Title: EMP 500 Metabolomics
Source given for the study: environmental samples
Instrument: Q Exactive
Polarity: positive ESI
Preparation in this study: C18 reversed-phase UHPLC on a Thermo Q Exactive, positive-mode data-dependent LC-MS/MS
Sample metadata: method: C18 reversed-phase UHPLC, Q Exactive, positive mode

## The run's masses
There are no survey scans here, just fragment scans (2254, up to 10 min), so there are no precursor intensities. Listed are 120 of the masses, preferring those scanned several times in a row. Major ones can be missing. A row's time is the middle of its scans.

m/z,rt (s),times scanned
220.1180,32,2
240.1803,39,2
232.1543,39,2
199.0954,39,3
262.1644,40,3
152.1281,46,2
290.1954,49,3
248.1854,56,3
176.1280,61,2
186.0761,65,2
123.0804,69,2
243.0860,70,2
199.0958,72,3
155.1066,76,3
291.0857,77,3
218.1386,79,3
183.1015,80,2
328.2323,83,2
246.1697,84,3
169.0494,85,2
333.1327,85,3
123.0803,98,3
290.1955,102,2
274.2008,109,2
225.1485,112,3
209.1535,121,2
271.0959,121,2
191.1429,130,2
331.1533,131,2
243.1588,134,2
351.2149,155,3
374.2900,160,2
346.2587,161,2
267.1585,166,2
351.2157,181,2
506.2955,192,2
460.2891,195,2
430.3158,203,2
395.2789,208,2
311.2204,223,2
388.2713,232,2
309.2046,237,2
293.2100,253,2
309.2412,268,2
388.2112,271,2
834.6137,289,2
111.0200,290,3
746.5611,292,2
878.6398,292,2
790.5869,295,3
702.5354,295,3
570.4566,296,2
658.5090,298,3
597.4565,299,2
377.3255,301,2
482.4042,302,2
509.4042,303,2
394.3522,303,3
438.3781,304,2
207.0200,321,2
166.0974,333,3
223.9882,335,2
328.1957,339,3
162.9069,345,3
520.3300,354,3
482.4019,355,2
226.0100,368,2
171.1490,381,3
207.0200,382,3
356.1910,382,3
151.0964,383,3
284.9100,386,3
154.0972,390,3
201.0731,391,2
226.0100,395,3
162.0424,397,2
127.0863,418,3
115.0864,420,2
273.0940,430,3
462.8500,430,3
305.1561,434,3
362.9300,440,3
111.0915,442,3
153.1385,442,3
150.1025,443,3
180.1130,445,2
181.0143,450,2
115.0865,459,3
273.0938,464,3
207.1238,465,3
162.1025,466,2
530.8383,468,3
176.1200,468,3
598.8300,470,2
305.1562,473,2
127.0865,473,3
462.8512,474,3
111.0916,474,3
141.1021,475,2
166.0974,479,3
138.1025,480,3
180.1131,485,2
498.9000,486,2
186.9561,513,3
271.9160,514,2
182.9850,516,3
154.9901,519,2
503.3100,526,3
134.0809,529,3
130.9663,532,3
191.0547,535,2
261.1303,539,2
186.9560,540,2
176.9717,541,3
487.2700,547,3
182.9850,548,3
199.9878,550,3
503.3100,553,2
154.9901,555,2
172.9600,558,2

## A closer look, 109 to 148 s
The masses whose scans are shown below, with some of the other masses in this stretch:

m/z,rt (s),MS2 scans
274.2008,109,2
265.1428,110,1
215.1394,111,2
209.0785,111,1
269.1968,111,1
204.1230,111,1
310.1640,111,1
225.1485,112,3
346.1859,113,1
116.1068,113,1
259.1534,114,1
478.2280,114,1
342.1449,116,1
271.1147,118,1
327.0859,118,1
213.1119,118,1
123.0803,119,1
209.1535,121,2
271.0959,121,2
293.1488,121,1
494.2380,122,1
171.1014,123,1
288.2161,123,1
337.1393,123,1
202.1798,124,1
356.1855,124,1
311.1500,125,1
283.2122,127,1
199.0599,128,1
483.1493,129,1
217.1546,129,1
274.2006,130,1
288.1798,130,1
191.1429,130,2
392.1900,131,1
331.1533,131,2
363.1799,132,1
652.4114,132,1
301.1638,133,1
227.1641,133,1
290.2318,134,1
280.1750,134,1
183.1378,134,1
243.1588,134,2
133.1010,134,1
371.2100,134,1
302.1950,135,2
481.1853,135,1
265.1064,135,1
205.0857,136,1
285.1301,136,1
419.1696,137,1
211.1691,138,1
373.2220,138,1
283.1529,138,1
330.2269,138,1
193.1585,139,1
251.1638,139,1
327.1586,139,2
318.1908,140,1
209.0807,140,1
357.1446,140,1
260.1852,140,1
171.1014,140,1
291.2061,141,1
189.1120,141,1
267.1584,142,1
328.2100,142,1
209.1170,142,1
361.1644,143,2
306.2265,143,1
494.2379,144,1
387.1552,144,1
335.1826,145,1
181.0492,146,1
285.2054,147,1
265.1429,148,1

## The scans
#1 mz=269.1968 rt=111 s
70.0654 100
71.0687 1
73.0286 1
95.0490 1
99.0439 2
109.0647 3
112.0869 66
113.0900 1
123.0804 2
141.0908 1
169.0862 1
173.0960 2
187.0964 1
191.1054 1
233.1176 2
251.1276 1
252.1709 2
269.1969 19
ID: Best ion formula, uncertain: C13H25N4O2+. Confidence 0.71.
Peak assignments:
  70.0654 C4H8N+ loss of C9H17N3O2
  112.0869 C5H10N3+ loss of C8H15NO2
  269.1969 C13H25N4O2+ precursor

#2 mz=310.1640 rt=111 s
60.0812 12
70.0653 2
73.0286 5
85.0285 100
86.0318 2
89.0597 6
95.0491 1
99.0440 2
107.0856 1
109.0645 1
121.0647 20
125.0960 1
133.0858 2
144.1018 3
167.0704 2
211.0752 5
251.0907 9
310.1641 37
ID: Composition C16H24NO5+; not identified further. Confidence 0.94.
Peak assignments:
  60.0812 C3H10N+
  73.0286 C3H5O2+
  85.0285 C4H5O2+
  89.0597 C4H9O2+
  121.0647 C8H9O+ loss of C8H15NO4
  211.0752 C14H11O2+
  251.0907 C13H15O5+ loss of C3H9N
  310.1641 C16H24NO5+ precursor

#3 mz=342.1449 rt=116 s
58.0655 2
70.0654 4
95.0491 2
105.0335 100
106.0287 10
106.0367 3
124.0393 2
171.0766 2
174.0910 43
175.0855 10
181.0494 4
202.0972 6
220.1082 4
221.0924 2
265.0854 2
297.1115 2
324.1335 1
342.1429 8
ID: C18H20N3O4+; most likely C18H19N3O4 as [M+H]+. No structure assigned. Confidence 0.98. Likely class: Carboxylic acids and derivatives.
Chance of each structure for C18H19N3O4 [M+H]+:
  O=C(NCCCC(NC(=O)c1cccnc1)C(=O)O)c1ccccc1 (in silico) (0.14)
  O=C(NCCCC(NC(=O)c1ccccc1)C(=O)O)c1cccnc1 (in silico) (0.11)
  other (0.75)
Peak assignments:
  70.0654 C4H8N+
  105.0335 C7H5O+
  106.0287 C6H4NO+
  174.0910 C11H12NO+ loss of C7H8N2O3
  202.0972 C11H12N3O+ loss of C7H8O3
  220.1082 C11H14N3O2+ loss of C7H6O2
  342.1429 C18H20N3O4+ precursor

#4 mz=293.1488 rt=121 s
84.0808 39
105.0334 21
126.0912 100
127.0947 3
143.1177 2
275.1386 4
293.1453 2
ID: C15H21N2O4+; most likely C15H20N2O4 as [M+H]+. No structure assigned. Confidence 1.00. Likely class: Benzene and substituted derivatives.
Chance of each structure for C15H20N2O4 [M+H]+:
  2-acetamido-6-benzamidohexanoic acid, CC(=O)NC(CCCCNC(=O)c1ccccc1)C(=O)O (0.25)
  6-acetamido-2-benzamidohexanoic acid, CC(=O)NCCCCC(NC(=O)c1ccccc1)C(=O)O (in silico) (0.12)
  other (0.63)
Peak assignments:
  84.0808 C5H10N+
  105.0334 C7H5O+ loss of C8H16N2O3
  126.0912 C7H12NO+ loss of C8H9NO3
  275.1386 C15H19N2O3+ loss of H2O

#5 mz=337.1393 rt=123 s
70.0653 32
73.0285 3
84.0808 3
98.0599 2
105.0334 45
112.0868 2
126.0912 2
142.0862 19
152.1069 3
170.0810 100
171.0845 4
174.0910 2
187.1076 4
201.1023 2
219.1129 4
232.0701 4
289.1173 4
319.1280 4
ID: C16H21N2O6+; most likely C16H20N2O6 as [M+H]+. No structure assigned. Confidence 0.95. Likely class: Carboxylic acids and derivatives.
Chance of each structure for C16H20N2O6 [M+H]+:
  O=C(O)CCC(=O)NCCCC(NC(=O)c1ccccc1)C(=O)O (in silico) (0.07)
  O=C(O)CCC(=O)NC(CCCNC(=O)c1ccccc1)C(=O)O (in silico) (0.06)
  other (0.87)
Peak assignments:
  70.0653 C4H8N+
  105.0334 C7H5O+
  142.0862 C7H12NO2+ loss of C9H9NO4
  170.0810 C8H12NO3+ loss of C8H9NO3
  219.1129 C12H15N2O2+ loss of C4H6O4
  289.1173 C15H17N2O4+ loss of CH4O2
  319.1280 C16H19N2O5+ loss of H2O

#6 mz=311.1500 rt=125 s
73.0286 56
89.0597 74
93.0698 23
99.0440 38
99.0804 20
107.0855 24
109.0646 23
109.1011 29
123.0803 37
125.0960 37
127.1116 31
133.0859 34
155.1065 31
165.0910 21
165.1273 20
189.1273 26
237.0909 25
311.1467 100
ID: Fragments with one fitting formula: 165.1273 C11H17O+, 133.0859 C6H13O3+, 125.0960 C8H13O+, 123.0803 C8H11O+, 109.1011 C8H13+, 107.0855 C8H11+, 99.0804 C6H11O+, 99.0440 C5H7O2+, 93.0698 C7H9+, 89.0597 C4H9O2+, 73.0286 C3H5O2+.

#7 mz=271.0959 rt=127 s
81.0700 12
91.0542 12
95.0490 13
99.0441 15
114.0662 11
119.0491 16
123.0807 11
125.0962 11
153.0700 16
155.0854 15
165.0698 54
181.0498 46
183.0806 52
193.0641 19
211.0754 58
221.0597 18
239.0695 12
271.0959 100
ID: Formula only (level 4): C16H14O4, [M+H]+.
Peak assignments:
  81.0700 C6H9+ loss of C10H6O4
  91.0542 C7H7+ loss of C9H8O4
  95.0490 C6H7O+ loss of C10H8O3
  99.0441 C5H7O2+ loss of C11H8O2
  119.0491 C8H7O+ loss of C8H8O3
  123.0807 C8H11O+ loss of C8H4O3
  153.0700 C12H9+ loss of C4H6O4
  155.0854 C12H11+ loss of C4H4O4
  165.0698 C13H9+ loss of C3H6O4
  181.0498 C9H9O4+ loss of C7H6
  183.0806 C13H11O+ loss of C3H4O3
  193.0641 C14H9O+ loss of C2H6O3
  211.0754 C14H11O2+ loss of C2H4O2
  221.0597 C15H9O2+
  239.0695 C15H11O3+ loss of CH4O
  271.0959 C16H15O4+ precursor

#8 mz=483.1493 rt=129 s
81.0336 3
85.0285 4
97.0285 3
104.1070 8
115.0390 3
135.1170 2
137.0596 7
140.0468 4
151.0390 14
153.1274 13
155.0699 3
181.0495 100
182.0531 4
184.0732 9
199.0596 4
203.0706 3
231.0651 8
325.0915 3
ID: C22H27O12+; most likely C22H26O12 as [M+H]+. No structure assigned. Confidence 0.93.
Chance of each structure for C22H26O12 [M+H]+:
  4-Hydroxy-2-methoxyphenol 1-O-(6-O-syringoyl)glucoside, COc1cc(O)ccc1OC1OC(COC(=O)c2cc(OC)c(O)c(OC)c2)C(O)C(O)C1O (0.19)
  COc1cc(OC2OC(COC(=O)c3cc(OC)c(O)c(OC)c3)C(O)C(O)C2O)ccc1O (0.09)
  other (0.72)
Peak assignments:
  137.0596 C8H9O2+
  151.0390 C8H7O3+
  153.1274 C10H17O+
  181.0495 C9H9O4+
  199.0596 C9H11O5+
  231.0651 C13H11O4+

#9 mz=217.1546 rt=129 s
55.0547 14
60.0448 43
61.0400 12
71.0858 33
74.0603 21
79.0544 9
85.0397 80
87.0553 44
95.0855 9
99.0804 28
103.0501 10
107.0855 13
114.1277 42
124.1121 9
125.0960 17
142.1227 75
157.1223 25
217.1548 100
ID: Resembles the [M+NH4]+ spectrum of prima-1 (O=C1C2CCN(CC2)C1(CO)CO, m/z 203.1390); the precursor differs by +CH2. Likely C10H17NO3, observed as [M+NH4]+. Most simply one more CH2 (methylated form or homolog), position undetermined. The formula is firmer than the structure.
Peak assignments:
  55.0547 C4H7+ loss of C6H14N2O3
  60.0448 C2H6NO+ loss of C8H15NO2
  71.0858 C5H11+ loss of C5H10N2O3
  74.0603 C3H8NO+ loss of C7H13NO2
  79.0544 C6H7+
  85.0397 C3H5N2O+ loss of C7H16O2
  87.0553 C3H7N2O+ loss of C7H14O2
  95.0855 C7H11+ loss of C3H10N2O3
  99.0804 C6H11O+ loss of C4H10N2O2
  103.0501 C3H7N2O2+ loss of C7H14O
  107.0855 C8H11+
  114.1277 C7H16N+ loss of C3H5NO3
  124.1121 C8H14N+ loss of C2H7NO3
  125.0960 C8H13O+ loss of C2H8N2O2
  142.1227 C8H16NO+ loss of C2H5NO2
  157.1223 C9H17O2+ loss of CH4N2O
  217.1548 C10H21N2O3+ precursor

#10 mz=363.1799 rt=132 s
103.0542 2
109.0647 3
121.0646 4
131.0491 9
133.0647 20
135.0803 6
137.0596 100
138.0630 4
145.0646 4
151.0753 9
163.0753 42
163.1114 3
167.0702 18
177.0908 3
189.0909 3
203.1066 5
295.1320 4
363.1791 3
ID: Composition C20H27O6+; not identified further. Confidence 1.00.
Peak assignments:
  131.0491 C9H7O+
  133.0647 C9H9O+
  135.0803 C9H11O+
  137.0596 C8H9O2+
  151.0753 C9H11O2+
  163.0753 C10H11O2+
  167.0702 C9H11O3+ loss of C11H16O3
  203.1066 C13H15O2+ loss of C7H12O4
  363.1791 C20H27O6+ precursor

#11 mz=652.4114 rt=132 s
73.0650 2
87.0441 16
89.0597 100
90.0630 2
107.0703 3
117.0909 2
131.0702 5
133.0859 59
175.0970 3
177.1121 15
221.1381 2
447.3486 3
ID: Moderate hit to HO-PEG14-OH, OCCOCCOCCOCCOCCOCCOCCOCCOCCOCCOCCOCCOCCOCCO; C28H58O15 as [M+NH4]+. The formula is firmer than the structure.
Peak assignments:
  73.0650 C4H9O+
  87.0441 C4H7O2+
  89.0597 C4H9O2+
  117.0909 C6H13O2+
  131.0702 C6H11O3+
  133.0859 C6H13O3+
  175.0970 C8H15O4+
  177.1121 C8H17O4+
  221.1381 C10H21O5+

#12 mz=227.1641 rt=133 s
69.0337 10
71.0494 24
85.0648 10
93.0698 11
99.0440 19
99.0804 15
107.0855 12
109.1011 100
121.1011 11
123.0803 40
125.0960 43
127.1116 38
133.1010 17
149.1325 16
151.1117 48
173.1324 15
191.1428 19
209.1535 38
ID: Level 3: related to the [M+H]+ ion of 7-methylidene-10-oxo-4-propan-2-ylundec-5-enoic acid, C=C(C=CC(CCC(=O)O)C(C)C)CCC(C)=O, with -C2H2 (-26.0157 Da). Ion C13H23O3+, neutral C13H22O3. The formula is firmer than the structure.
Peak assignments:
  71.0494 C4H7O+ loss of C9H16O2
  85.0648 C5H9O+ loss of C8H14O2
  93.0698 C7H9+ loss of C6H14O3
  99.0440 C5H7O2+ loss of C8H16O
  107.0855 C8H11+ loss of C5H12O3
  109.1011 C8H13+ loss of C5H10O3
  121.1011 C9H13+ loss of C4H10O3
  123.0803 C8H11O+ loss of C5H12O2
  127.1116 C8H15O+ loss of C5H8O2
  133.1010 C10H13+
  149.1325 C11H17+ loss of C2H6O3
  151.1117 C10H15O+ loss of C3H8O2
  173.1324 C13H17+ loss of 3 H2O
  191.1428 C13H19O+ loss of 2 H2O
  209.1535 C13H21O2+ loss of H2O

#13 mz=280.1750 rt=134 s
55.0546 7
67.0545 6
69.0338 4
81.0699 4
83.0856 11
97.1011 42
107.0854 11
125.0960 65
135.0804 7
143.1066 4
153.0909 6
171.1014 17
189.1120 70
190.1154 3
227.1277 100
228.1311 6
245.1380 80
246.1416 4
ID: C12H26NO6+; most likely C12H22O6 as [M+NH4]+. No structure assigned. Confidence 1.00.
Peak assignments:
  55.0546 C4H7+
  67.0545 C5H7+
  83.0856 C6H11+ loss of C6H15NO6
  97.1011 C7H13+ loss of C5H13NO6
  107.0854 C8H11+
  125.0960 C8H13O+
  135.0804 C9H11O+
  143.1066 C8H15O2+ loss of C4H11NO4
  153.0909 C9H13O2+
  171.1014 C9H15O3+
  189.1120 C9H17O4+ loss of C3H9NO2
  227.1277 C12H19O4+ loss of 2 H2O + NH3
  245.1380 C12H21O5+ loss of H2O + NH3

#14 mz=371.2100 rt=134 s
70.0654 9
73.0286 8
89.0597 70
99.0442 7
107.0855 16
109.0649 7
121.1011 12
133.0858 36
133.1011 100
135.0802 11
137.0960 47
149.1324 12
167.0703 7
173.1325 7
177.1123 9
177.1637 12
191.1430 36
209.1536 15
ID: Ranked ion formulas (unconfirmed): C18H32N2O4P+, score 0.14. Fragments with one fitting formula: 173.1325 C13H17+, 149.1324 C11H17+, 137.0960 C9H13O+, 133.1011 C10H13+, 121.1011 C9H13+, 109.0649 C7H9O+, 107.0855 C8H11+, 99.0442 C5H7O2+, 89.0597 C4H9O2+, 73.0286 C3H5O2+, 70.0654 C4H8N+.

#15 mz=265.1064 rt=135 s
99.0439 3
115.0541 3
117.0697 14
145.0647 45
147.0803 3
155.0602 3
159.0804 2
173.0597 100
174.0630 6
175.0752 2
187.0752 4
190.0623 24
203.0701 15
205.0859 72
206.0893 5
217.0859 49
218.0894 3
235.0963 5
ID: Composition C14H17O5+; not identified further. Confidence 1.00.
Peak assignments:
  117.0697 C9H9+ loss of C5H8O5
  145.0647 C10H9O+ loss of C4H8O4
  173.0597 C11H9O2+ loss of C3H8O3
  190.0623 C11H10O3+•
  203.0701 C12H11O3+ loss of C2H6O2
  205.0859 C12H13O3+ loss of C2H4O2
  217.0859 C13H13O3+ loss of CH4O2
  235.0963 C13H15O4+ loss of CH2O

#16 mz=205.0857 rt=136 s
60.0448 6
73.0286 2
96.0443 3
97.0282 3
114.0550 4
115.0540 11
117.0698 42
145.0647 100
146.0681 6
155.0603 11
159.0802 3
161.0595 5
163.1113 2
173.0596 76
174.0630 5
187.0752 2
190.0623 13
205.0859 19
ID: Composition C12H13O3+; not identified further. Confidence 1.00.
Peak assignments:
  115.0540 C9H7+ loss of C3H6O3
  117.0698 C9H9+ loss of C3H4O3
  145.0647 C10H9O+ loss of C2H4O2
  161.0595 C10H9O2+ loss of C2H4O
  173.0596 C11H9O2+ loss of CH4O
  190.0623 C11H10O3+•
  205.0859 C12H13O3+ precursor

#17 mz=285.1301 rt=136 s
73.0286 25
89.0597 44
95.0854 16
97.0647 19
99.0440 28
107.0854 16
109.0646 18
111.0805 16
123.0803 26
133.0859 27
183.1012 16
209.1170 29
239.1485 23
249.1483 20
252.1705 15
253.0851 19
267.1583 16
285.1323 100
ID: Comes out with scan 13, and the two masses fit one molecule, C12H22O6, as [M+NH4]+ there and [M+Na]+ here. That would make the ion C12H22NaO6+.
Peak assignments:
  73.0286 C3H5O2+
  89.0597 C4H9O2+ loss of C8H13NaO4
  95.0854 C7H11+ loss of C5H11NaO6
  97.0647 C6H9O+ loss of C6H13NaO5
  99.0440 C5H7O2+ loss of C7H15NaO4
  107.0854 C8H11+
  109.0646 C7H9O+
  111.0805 C7H11O+ loss of C5H11NaO5
  123.0803 C8H11O+
  133.0859 C6H13O3+ loss of C6H9NaO3
  183.1012 C10H15O3+
  209.1170 C12H17O3+
  285.1323 C12H22NaO6+ precursor

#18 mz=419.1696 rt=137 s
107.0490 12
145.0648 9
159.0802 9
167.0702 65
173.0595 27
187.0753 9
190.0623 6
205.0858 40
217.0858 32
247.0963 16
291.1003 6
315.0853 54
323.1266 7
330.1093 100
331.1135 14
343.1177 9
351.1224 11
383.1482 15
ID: Level 3: C22H26O8 | [M+H]+ | syringaresinol or isomer | COc1cc(C2OCC3C(c4cc(OC)c(O)c(OC)c4)OCC23)cc(OC)c1O. Compound class: Lignans, neolignans and related compounds > Furanoid lignans.
Peak assignments:
  107.0490 C7H7O+
  145.0648 C10H9O+
  167.0702 C9H11O3+
  173.0595 C11H9O2+
  187.0753 C12H11O2+
  205.0858 C12H13O3+
  217.0858 C13H13O3+
  247.0963 C14H15O4+ loss of C8H12O4
  291.1003 C19H15O3+
  315.0853 C17H15O6+ loss of C5H12O2
  330.1093 C18H18O6+•
  343.1177 C19H19O6+ loss of C3H8O2
  351.1224 C21H19O5+
  383.1482 C22H23O6+ loss of 2 H2O

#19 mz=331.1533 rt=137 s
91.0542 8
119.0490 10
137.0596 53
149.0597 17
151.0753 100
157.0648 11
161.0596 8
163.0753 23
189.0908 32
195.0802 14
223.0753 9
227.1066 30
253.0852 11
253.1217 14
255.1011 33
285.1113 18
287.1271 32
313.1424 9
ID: Composition C19H23O5+; not identified further. Confidence 1.00.
Peak assignments:
  91.0542 C7H7+
  119.0490 C8H7O+
  137.0596 C8H9O2+ loss of C11H14O3
  149.0597 C9H9O2+ loss of C10H14O3
  151.0753 C9H11O2+ loss of C10H12O3
  157.0648 C11H9O+ loss of C8H14O4
  161.0596 C10H9O2+ loss of C9H14O3
  163.0753 C10H11O2+ loss of C9H12O3
  189.0908 C12H13O2+ loss of C7H10O3
  195.0802 C14H11O+ loss of C5H12O4
  227.1066 C15H15O2+ loss of C4H8O3
  253.0852 C16H13O3+
  253.1217 C17H17O2+ loss of C2H6O3
  255.1011 C16H15O3+ loss of C3H8O2
  285.1113 C17H17O4+ loss of C2H6O
  287.1271 C17H19O4+ loss of C2H4O
  313.1424 C19H21O4+ loss of H2O

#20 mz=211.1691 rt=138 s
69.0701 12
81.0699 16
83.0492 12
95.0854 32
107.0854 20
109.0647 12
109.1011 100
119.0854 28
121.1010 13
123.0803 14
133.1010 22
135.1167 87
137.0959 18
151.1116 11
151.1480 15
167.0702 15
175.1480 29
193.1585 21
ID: Composition C13H23O2+; not identified further. Confidence 1.00.
Peak assignments:
  69.0701 C5H9+ loss of C8H14O2
  81.0699 C6H9+ loss of C7H14O2
  83.0492 C5H7O+ loss of C8H16O
  95.0854 C7H11+ loss of C6H12O2
  107.0854 C8H11+ loss of C5H12O2
  109.0647 C7H9O+ loss of C6H14O
  109.1011 C8H13+ loss of C5H10O2
  121.1010 C9H13+ loss of C4H10O2
  123.0803 C8H11O+ loss of C5H12O
  133.1010 C10H13+
  135.1167 C10H15+ loss of C3H8O2
  137.0959 C9H13O+ loss of C4H10O
  151.1116 C10H15O+ loss of C3H8O
  151.1480 C11H19+ loss of C2H4O2
  175.1480 C13H19+ loss of 2 H2O
  193.1585 C13H21O+ loss of H2O

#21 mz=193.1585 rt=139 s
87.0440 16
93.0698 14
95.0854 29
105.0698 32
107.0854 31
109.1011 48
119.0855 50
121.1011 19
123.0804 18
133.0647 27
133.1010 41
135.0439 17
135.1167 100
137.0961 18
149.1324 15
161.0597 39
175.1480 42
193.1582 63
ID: Composition C13H21O+; not identified further. Confidence 1.00.
Peak assignments:
  93.0698 C7H9+ loss of C6H12O
  95.0854 C7H11+ loss of C6H10O
  105.0698 C8H9+ loss of C5H12O
  107.0854 C8H11+ loss of C5H10O
  109.1011 C8H13+ loss of C5H8O
  119.0855 C9H11+ loss of C4H10O
  121.1011 C9H13+ loss of C4H8O
  123.0804 C8H11O+ loss of C5H10
  133.1010 C10H13+ loss of C3H8O
  135.1167 C10H15+ loss of C3H6O
  137.0961 C9H13O+ loss of C4H8
  149.1324 C11H17+ loss of C2H4O
  175.1480 C13H19+ loss of H2O
  193.1582 C13H21O+ precursor

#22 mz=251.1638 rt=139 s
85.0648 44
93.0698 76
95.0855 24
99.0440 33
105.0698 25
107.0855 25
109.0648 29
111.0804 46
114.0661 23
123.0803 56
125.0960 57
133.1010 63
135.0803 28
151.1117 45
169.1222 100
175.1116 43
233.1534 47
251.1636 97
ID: Composition C15H23O3+; not identified further. Possibly formed in the source. Confidence 1.00.
Peak assignments:
  85.0648 C5H9O+ loss of C10H14O2
  93.0698 C7H9+ loss of C8H14O3
  95.0855 C7H11+ loss of C8H12O3
  99.0440 C5H7O2+ loss of C10H16O
  105.0698 C8H9+ loss of C7H14O3
  107.0855 C8H11+ loss of C7H12O3
  109.0648 C7H9O+ loss of C8H14O2
  111.0804 C7H11O+ loss of C8H12O2
  123.0803 C8H11O+ loss of C7H12O2
  125.0960 C8H13O+ loss of C7H10O2
  133.1010 C10H13+ loss of C5H10O3
  135.0803 C9H11O+ loss of C6H12O2
  151.1117 C10H15O+ loss of C5H8O2
  169.1222 C10H17O2+ loss of C5H6O
  175.1116 C12H15O+ loss of C3H8O2
  233.1534 C15H21O2+ loss of H2O
  251.1636 C15H23O3+ precursor

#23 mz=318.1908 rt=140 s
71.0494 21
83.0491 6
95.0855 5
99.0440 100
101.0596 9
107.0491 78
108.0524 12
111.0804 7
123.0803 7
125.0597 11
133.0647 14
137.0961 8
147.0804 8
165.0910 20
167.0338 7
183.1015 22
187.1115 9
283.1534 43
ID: C15H28NO6+; most likely C15H24O6 as [M+NH4]+. No structure assigned. Confidence 0.92.
Peak assignments:
  71.0494 C4H7O+
  83.0491 C5H7O+
  95.0855 C7H11+
  99.0440 C5H7O2+
  101.0596 C5H9O2+
  107.0491 C7H7O+
  111.0804 C7H11O+
  123.0803 C8H11O+ loss of C7H17NO5
  125.0597 C7H9O2+ loss of C8H19NO4
  133.0647 C9H9O+
  137.0961 C9H13O+ loss of C6H15NO5
  147.0804 C10H11O+
  165.0910 C10H13O2+
  167.0338 C8H7O4+
  183.1015 C10H15O3+ loss of C5H13NO3
  187.1115 C13H15O+
  283.1534 C15H23O5+ loss of H2O + NH3

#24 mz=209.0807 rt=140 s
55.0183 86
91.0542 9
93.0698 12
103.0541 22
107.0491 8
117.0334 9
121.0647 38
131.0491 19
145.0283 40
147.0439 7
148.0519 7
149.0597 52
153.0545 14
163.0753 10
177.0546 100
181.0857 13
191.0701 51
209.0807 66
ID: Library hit: Sinapaldehyde; C11H12O4; [M+H]+; COc1cc(C=CC=O)cc(OC)c1O.
Peak assignments:
  55.0183 C3H3O+ loss of C8H10O3
  91.0542 C7H7+ benzyl/tropylium
  93.0698 C7H9+ loss of C4H4O4
  103.0541 C8H7+ loss of C3H6O4
  107.0491 C7H7O+ loss of C4H6O3
  117.0334 C8H5O+ loss of C3H8O3
  121.0647 C8H9O+ loss of C3H4O3
  131.0491 C9H7O+ loss of C2H6O3
  145.0283 C9H5O2+
  147.0439 C9H7O2+ coumaroyl acylium
  149.0597 C9H9O2+ loss of C2H4O2
  153.0545 C8H9O3+ (*c1cc(OC)c(O)c(OC)c1)
  177.0546 C10H9O3+ feruloyl acylium
  191.0701 C11H11O3+ loss of H2O
  209.0807 C11H13O4+ precursor

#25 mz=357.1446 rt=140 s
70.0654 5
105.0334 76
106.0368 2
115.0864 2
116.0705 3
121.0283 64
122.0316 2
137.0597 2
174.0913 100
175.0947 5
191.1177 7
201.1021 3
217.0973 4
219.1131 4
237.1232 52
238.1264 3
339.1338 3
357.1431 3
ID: C19H21N2O5+; most likely C19H20N2O5 as [M+H]+. No structure assigned. Confidence 0.99. Likely class: Benzene and substituted derivatives.
Chance of each structure for C19H20N2O5 [M+H]+:
  O=C(NCCCC(NC(=O)c1ccc(O)cc1)C(=O)O)c1ccccc1 (in silico) (0.07)
  O=C(NCCCC(NC(=O)c1ccccc1)C(=O)O)c1ccc(O)cc1 (in silico) (0.05)
  O=C(NCCCC(NC(=O)c1ccccc1O)C(=O)O)c1ccccc1 (in silico) (0.04)
  other (0.84)
Peak assignments:
  70.0654 C4H8N+
  105.0334 C7H5O+
  121.0283 C7H5O2+
  174.0913 C11H12NO+ loss of C8H9NO4
  191.1177 C11H15N2O+ loss of C8H6O4
  217.0973 C12H13N2O2+ loss of C7H8O3
  237.1232 C12H17N2O3+ loss of C7H4O2
  357.1431 C19H21N2O5+ precursor

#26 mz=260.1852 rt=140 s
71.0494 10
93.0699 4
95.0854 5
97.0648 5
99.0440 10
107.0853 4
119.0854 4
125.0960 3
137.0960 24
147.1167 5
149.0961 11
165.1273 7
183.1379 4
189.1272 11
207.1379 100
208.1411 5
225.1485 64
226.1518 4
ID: C13H26NO4+; most likely C13H22O4 as [M+NH4]+. No structure assigned. Confidence 0.99.
Peak assignments:
  71.0494 C4H7O+ loss of C9H19NO3
  93.0699 C7H9+
  95.0854 C7H11+ loss of C6H15NO4
  97.0648 C6H9O+ loss of C7H17NO3
  99.0440 C5H7O2+ loss of C8H19NO2
  137.0960 C9H13O+
  147.1167 C11H15+
  149.0961 C10H13O+
  165.1273 C11H17O+
  189.1272 C13H17O+
  207.1379 C13H19O2+ loss of 2 H2O + NH3
  225.1485 C13H21O3+ loss of H2O + NH3

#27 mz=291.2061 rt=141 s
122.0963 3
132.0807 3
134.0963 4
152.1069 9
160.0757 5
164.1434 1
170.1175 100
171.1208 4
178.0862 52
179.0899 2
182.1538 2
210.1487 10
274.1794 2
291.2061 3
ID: Best ion formula, uncertain: C17H27N2O2+. Confidence 0.81.
Peak assignments:
  152.1069 C9H14NO+ loss of C8H13NO
  160.0757 C10H10NO+ loss of C7H17NO
  170.1175 C9H16NO2+ loss of C8H11N
  178.0862 C10H12NO2+ loss of C7H15N
  210.1487 C12H20NO2+ loss of C5H7N
  291.2061 C17H27N2O2+ precursor

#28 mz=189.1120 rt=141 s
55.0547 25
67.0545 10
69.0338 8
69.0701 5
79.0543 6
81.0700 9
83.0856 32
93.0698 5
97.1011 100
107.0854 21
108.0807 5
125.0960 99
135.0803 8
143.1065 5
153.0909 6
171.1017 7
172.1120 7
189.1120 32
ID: C9H17O4+; most likely C9H16O4 as [M+H]+. No structure assigned. Confidence 0.98. Likely class: Fatty Acyls.
Chance of each structure for C9H16O4 [M+H]+:
  Azelaic acid, O=C(O)CCCCCCCC(=O)O (0.26)
  3-ethylheptanedioic acid, CCC(CCCC(=O)O)CC(=O)O (0.03)
  3,4-dimethylheptanedioic acid, CC(CCC(=O)O)C(C)CC(=O)O (0.03)
  other (0.68)
Peak assignments:
  55.0547 C4H7+ loss of C5H10O4
  67.0545 C5H7+ loss of C4H10O4
  69.0338 C4H5O+ loss of C5H12O3
  69.0701 C5H9+ loss of C4H8O4
  79.0543 C6H7+
  81.0700 C6H9+ loss of C3H8O4
  83.0856 C6H11+ loss of C3H6O4
  93.0698 C7H9+
  97.1011 C7H13+ loss of C2H4O4
  107.0854 C8H11+
  125.0960 C8H13O+ loss of CH2O2 + H2O
  135.0803 C9H11O+ loss of 3 H2O
  143.1065 C8H15O2+ loss of CH2O2
  153.0909 C9H13O2+ loss of 2 H2O
  171.1017 C9H15O3+ loss of H2O
  189.1120 C9H17O4+ precursor

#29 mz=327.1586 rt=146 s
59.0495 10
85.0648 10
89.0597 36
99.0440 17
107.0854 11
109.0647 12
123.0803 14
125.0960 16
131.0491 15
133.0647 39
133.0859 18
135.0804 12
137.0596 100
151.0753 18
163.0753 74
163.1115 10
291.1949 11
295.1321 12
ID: Composition C20H23O4+; not identified further. Confidence 1.00.
Peak assignments:
  59.0495 C3H7O+
  85.0648 C5H9O+
  99.0440 C5H7O2+
  107.0854 C8H11+
  109.0647 C7H9O+
  123.0803 C8H11O+
  125.0960 C8H13O+
  131.0491 C9H7O+ loss of C11H16O3
  133.0647 C9H9O+ loss of C11H14O3
  135.0804 C9H11O+ loss of C11H12O3
  137.0596 C8H9O2+ loss of C12H14O2
  151.0753 C9H11O2+ loss of C11H12O2
  163.0753 C10H11O2+ loss of C10H12O2
  163.1115 C11H15O+ loss of C9H8O3
  295.1321 C19H19O3+ loss of CH4O

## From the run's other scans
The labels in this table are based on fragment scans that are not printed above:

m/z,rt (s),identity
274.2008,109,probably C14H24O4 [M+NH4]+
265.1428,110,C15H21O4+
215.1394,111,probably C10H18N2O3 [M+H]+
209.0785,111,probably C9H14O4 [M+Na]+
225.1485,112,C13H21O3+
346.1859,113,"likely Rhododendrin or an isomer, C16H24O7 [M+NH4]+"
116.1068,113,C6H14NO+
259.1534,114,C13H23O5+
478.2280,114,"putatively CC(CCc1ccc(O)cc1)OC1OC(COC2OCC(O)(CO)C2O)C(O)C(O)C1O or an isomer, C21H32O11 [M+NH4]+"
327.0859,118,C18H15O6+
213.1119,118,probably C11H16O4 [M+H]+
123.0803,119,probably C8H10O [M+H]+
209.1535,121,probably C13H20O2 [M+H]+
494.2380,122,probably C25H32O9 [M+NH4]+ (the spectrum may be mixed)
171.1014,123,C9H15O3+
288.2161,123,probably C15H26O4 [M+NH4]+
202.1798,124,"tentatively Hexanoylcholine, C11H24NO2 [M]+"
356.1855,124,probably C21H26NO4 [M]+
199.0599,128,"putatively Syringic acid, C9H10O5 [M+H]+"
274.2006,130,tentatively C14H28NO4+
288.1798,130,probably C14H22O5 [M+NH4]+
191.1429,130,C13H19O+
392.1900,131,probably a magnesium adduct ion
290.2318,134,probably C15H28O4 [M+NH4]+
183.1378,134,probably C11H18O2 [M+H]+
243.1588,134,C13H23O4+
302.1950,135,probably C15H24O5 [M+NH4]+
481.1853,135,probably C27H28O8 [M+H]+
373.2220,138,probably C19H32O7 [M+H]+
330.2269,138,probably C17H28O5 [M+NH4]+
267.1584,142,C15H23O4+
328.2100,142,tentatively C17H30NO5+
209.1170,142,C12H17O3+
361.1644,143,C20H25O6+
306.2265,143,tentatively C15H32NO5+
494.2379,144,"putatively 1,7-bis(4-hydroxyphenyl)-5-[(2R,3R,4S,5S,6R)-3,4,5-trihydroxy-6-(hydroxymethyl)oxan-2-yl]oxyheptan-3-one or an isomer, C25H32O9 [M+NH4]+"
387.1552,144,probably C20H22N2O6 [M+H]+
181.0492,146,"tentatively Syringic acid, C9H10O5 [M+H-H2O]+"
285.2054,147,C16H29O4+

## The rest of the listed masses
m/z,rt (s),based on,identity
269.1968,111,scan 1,tentatively C13H25N4O2+
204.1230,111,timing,probably [M+NH4]+ of the molecule that gives 209.0785 (C9H14O4)
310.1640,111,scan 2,C16H24NO5+
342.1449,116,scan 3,probably C18H19N3O4 [M+H]+
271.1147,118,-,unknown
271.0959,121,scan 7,probably C16H14O4 [M+H]+
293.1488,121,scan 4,probably C15H20N2O4 [M+H]+
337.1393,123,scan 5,probably C16H20N2O6 [M+H]+
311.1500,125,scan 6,unknown
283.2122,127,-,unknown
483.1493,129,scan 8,probably C22H26O12 [M+H]+
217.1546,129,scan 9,probably C10H17NO3 [M+NH4]+
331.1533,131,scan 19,C19H23O5+
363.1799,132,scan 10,C20H27O6+
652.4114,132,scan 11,"tentatively HO-PEG14-OH or an isomer, C28H58O15 [M+NH4]+, usually a lab contaminant"
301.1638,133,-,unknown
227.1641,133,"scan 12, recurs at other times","probably C13H22O3 [M+H]+ (perhaps background, or a peak's tail)"
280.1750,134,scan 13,probably C12H22O6 [M+NH4]+
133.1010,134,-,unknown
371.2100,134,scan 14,unknown
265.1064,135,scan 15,C14H17O5+
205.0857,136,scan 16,C12H13O3+
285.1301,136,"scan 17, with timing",probably [M+Na]+ of the molecule that gives 280.1750 (C12H22O6)
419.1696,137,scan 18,"tentatively syringaresinol or an isomer, C22H26O8 [M+H]+"
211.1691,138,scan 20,C13H23O2+
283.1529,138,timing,probably [M+H-H2O]+ of the molecule that gives 318.1908 (C15H24O6)
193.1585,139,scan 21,C13H21O+
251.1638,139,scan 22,C15H23O3+
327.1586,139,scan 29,C20H23O4+
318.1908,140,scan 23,probably C15H24O6 [M+NH4]+
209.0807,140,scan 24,"putatively Sinapaldehyde, C11H12O4 [M+H]+"
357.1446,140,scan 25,probably C19H20N2O5 [M+H]+
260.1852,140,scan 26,probably C13H22O4 [M+NH4]+
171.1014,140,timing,probably [M+H-H2O]+ of the molecule that gives 189.1120 (C9H16O4)
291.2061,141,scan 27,tentatively C17H27N2O2+
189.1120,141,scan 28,probably C9H16O4 [M+H]+
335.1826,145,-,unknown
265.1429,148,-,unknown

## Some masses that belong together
- At 111 s, 2 masses probably come from one molecule, C9H14O4: 209.0785 [M+Na]+ and 204.1230 [M+NH4]+.
- At 134 s, 2 masses probably come from one molecule, C12H22O6: 280.1750 [M+NH4]+ and 285.1301 [M+Na]+.
- At 140 s, 2 masses probably come from one molecule, C15H24O6: 318.1908 [M+NH4]+ and 283.1529 [M+H-H2O]+.
- At 141 s, 2 masses probably come from one molecule, C9H16O4: 189.1120 [M+H]+ and 171.1014 [M+H-H2O]+.